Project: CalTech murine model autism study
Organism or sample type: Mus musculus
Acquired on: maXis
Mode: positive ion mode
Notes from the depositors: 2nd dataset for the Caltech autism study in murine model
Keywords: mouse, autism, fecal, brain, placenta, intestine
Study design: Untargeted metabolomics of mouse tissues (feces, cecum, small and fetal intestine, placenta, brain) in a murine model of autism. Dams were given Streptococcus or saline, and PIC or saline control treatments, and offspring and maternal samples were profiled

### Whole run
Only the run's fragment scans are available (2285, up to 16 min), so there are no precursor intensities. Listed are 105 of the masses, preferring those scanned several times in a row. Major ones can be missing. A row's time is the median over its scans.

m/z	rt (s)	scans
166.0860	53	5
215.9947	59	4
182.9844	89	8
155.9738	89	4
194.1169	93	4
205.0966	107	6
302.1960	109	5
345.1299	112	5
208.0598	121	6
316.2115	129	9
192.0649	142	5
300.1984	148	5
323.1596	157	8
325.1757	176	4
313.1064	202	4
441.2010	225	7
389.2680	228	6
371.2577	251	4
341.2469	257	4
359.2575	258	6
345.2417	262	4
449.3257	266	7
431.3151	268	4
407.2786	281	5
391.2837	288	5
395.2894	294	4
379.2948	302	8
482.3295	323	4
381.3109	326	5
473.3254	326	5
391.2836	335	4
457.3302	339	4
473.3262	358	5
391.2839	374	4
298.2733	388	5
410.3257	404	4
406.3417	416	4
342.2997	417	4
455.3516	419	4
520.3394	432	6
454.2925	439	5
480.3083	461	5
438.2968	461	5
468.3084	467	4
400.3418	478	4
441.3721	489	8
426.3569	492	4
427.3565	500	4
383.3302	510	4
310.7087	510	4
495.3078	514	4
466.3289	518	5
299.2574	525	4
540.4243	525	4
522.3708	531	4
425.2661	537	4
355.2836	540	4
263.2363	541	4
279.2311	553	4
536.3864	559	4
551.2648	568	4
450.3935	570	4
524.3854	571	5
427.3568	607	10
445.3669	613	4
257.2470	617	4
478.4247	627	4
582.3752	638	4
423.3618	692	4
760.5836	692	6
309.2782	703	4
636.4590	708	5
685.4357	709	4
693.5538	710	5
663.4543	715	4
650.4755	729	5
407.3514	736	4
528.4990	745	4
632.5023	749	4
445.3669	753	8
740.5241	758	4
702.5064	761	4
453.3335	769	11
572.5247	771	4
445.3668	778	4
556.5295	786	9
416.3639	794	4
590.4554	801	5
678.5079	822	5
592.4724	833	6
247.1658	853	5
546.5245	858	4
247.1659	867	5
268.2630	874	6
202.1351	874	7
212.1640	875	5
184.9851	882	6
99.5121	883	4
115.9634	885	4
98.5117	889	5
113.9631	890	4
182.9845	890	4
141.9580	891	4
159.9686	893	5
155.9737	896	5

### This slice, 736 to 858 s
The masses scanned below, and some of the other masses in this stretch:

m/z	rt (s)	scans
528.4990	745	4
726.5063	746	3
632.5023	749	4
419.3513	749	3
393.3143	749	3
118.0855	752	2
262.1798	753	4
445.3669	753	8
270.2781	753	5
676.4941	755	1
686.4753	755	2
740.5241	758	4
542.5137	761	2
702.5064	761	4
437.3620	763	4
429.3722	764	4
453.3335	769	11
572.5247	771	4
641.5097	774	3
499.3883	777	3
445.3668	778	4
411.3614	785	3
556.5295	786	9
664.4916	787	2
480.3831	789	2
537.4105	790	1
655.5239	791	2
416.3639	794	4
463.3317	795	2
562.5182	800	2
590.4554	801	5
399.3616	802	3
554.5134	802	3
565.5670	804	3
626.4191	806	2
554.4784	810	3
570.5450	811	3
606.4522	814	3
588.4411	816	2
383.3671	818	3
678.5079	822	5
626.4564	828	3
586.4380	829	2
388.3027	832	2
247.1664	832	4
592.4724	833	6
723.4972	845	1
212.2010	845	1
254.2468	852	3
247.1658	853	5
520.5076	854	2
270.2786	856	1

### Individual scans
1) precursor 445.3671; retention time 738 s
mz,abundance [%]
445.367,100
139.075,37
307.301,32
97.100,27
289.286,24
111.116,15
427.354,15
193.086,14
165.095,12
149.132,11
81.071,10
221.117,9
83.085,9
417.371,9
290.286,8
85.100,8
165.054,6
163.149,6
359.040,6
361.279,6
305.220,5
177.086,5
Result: Ion formula probably C29H49O3+.

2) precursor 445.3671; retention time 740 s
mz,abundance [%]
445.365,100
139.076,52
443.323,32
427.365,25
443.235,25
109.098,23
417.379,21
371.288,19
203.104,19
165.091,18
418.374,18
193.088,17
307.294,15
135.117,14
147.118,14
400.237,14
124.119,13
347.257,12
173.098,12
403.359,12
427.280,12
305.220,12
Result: Composition C29H49O3+; not identified further. A better scan would help confirm this.

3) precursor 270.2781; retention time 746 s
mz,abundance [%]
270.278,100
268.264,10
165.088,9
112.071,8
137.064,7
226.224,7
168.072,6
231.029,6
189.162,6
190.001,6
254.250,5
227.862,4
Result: Ion formula probably C17H36NO+. A better scan would help confirm this.

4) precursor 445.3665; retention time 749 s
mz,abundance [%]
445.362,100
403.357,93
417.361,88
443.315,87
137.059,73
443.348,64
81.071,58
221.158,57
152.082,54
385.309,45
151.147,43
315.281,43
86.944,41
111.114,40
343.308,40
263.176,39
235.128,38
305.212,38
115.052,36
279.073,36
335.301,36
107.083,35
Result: Ion formula probably C29H49O3+. Some main peaks are unassigned, so the spectrum may be mixed.

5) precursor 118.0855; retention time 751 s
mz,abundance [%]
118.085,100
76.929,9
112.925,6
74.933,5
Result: Composition C5H12NO2+; not identified further. A better scan would help confirm this.

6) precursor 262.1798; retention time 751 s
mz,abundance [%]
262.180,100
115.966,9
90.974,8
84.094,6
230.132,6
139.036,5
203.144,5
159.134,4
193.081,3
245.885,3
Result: Composition C16H24NO2+; not identified further. A better scan would help confirm this.

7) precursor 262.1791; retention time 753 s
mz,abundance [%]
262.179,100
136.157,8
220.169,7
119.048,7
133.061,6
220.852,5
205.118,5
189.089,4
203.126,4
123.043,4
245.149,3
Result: Ion formula probably C16H24NO2+.

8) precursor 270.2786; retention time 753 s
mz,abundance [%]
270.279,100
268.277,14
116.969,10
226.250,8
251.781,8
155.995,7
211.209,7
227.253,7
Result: Ion formula probably C17H36NO+. A better scan would help confirm this.

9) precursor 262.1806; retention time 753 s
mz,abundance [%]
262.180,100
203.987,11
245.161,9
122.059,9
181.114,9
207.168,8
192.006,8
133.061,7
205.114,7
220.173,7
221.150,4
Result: Ion formula probably C16H24NO2+. A better scan would help confirm this.

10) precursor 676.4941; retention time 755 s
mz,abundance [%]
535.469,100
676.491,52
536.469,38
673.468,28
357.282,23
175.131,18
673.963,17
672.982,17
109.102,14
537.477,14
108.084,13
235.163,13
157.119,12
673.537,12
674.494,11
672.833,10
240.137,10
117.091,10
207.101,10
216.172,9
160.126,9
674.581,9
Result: Fragments with one fitting formula: 117.091 C6H13O2+. Formula: undetermined. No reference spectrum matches.

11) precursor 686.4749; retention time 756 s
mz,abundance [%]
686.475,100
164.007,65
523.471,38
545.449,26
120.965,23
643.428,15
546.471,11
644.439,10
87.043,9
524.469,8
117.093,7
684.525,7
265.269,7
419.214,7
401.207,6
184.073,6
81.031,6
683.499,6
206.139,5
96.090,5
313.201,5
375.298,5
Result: Fragments with one fitting formula: 87.043 C4H7O2+. Formula: undetermined. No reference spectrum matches.

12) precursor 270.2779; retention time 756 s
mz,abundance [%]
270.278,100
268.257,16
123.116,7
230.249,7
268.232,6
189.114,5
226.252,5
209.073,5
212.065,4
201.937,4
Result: Ion formula probably C17H36NO+. A better scan would help confirm this.

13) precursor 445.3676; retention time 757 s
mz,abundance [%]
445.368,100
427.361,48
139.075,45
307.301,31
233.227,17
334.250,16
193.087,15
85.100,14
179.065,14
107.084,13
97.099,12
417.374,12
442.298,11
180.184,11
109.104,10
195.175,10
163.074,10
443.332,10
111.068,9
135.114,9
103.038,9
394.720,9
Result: Ion formula probably C29H49O3+. A better scan would help confirm this.

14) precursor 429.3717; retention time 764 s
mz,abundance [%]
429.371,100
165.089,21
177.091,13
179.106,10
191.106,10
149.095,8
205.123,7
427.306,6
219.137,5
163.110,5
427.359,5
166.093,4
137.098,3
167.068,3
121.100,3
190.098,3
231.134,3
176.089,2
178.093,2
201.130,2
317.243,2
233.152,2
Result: Composition C29H49O2+; not identified further.
Peak formulas, by exact mass:
121.100 C9H13+
149.095 C10H13O+
163.110 C11H15O+
165.089 C10H13O2+
177.091 C11H13O2+
179.106 C11H15O2+
190.098 C12H14O2+•
191.106 C12H15O2+
219.137 C14H19O2+
233.152 C15H21O2+
429.371 precursor

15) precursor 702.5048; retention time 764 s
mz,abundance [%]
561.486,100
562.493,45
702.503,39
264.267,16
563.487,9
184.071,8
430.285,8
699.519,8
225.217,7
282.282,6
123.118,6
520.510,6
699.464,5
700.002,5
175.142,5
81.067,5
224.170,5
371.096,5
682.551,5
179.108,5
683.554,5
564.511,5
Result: Composition C38H73NO8P+; not identified further. Class: Glycerophospholipids.
Peak formulas, by exact mass:
264.267 C18H34N+
561.486 C36H65O4+
562.493 C32H69NO4P+
702.503 precursor

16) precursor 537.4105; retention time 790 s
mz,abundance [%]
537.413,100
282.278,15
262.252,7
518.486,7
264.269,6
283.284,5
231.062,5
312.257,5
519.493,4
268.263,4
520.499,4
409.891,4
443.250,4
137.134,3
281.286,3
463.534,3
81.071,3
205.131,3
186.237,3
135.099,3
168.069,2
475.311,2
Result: Formula: undetermined. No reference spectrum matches.

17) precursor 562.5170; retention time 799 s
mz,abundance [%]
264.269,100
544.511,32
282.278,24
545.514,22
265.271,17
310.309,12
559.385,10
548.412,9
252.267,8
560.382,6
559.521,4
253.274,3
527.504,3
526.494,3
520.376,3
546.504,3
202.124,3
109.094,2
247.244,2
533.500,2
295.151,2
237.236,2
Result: ceramide; Cer 18:1;O2/18:2; C36H67NO3; [M+H]+. Double-bond positions are not determined.
Peak formulas, by exact mass:
252.267 C17H34N+
282.278 C18H36NO+
310.309 C20H40NO+
545.514 C36H67NO2+•

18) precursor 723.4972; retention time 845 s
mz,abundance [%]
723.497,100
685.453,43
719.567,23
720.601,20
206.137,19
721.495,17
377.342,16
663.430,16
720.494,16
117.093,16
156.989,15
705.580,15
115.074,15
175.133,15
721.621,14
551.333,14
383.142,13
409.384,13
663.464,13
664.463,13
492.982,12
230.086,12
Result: Fragments with one fitting formula: 115.074 C6H11O2+. Formula: undetermined. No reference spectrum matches.

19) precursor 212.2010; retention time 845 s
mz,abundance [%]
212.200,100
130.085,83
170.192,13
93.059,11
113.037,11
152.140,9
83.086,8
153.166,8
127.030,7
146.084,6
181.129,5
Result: Ion formula probably C13H26NO+.

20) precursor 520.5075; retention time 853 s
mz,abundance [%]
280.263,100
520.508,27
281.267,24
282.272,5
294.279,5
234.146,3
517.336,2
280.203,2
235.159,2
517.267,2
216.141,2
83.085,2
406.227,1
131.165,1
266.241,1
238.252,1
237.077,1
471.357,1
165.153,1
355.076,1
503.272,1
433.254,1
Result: Ion formula probably C34H66NO2+. Another ion of the same compound would help confirm this.
Peak formulas, by exact mass:
280.263 C18H34NO+
294.279 C19H36NO+
520.508 precursor

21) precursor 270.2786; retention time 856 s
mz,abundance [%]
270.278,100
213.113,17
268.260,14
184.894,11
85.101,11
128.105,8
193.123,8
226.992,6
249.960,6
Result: Ion formula probably C17H36NO+.

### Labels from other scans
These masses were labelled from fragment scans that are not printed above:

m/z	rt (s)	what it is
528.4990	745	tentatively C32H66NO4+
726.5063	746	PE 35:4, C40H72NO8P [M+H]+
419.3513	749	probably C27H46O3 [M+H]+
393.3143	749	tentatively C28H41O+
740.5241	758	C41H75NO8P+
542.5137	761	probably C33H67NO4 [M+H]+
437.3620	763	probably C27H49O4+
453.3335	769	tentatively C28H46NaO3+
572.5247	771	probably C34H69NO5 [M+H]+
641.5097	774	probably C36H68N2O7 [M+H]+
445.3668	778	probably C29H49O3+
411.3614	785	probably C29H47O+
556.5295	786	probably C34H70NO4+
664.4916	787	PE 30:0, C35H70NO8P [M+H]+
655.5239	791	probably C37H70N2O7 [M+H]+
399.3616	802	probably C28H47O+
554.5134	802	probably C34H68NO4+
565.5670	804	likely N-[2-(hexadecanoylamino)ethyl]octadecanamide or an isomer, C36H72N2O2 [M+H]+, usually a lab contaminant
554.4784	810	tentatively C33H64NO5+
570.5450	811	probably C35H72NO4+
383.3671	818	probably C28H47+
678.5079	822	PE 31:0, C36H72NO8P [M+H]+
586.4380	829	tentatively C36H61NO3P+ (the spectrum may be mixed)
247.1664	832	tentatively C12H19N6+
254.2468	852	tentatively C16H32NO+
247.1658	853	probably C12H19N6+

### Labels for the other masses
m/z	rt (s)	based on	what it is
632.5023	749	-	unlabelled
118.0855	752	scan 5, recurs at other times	probably C5H12NO2+ (perhaps background, or a peak's tail)
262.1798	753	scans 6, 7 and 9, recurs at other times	probably C16H24NO2+ (perhaps background, or a peak's tail)
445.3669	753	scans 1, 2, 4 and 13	tentatively C29H49O3+
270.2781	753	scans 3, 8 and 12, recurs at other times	tentatively C17H36NO+ (perhaps background, or a peak's tail)
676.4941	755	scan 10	unlabelled
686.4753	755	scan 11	unlabelled
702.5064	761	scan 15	C38H73NO8P+
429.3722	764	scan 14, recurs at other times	C29H49O2+ (perhaps background, or a peak's tail)
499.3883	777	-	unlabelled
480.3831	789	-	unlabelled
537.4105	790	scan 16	unlabelled
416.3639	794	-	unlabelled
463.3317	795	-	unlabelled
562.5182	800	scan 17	Cer 18:1;O2/18:2, C36H67NO3 [M+H]+
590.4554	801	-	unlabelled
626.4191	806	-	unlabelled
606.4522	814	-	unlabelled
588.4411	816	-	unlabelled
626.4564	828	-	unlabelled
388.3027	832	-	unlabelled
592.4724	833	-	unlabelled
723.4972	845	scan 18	unlabelled
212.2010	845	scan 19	tentatively C13H26NO+
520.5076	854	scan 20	tentatively C34H66NO2+
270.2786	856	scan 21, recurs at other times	tentatively C17H36NO+ (perhaps background, or a peak's tail)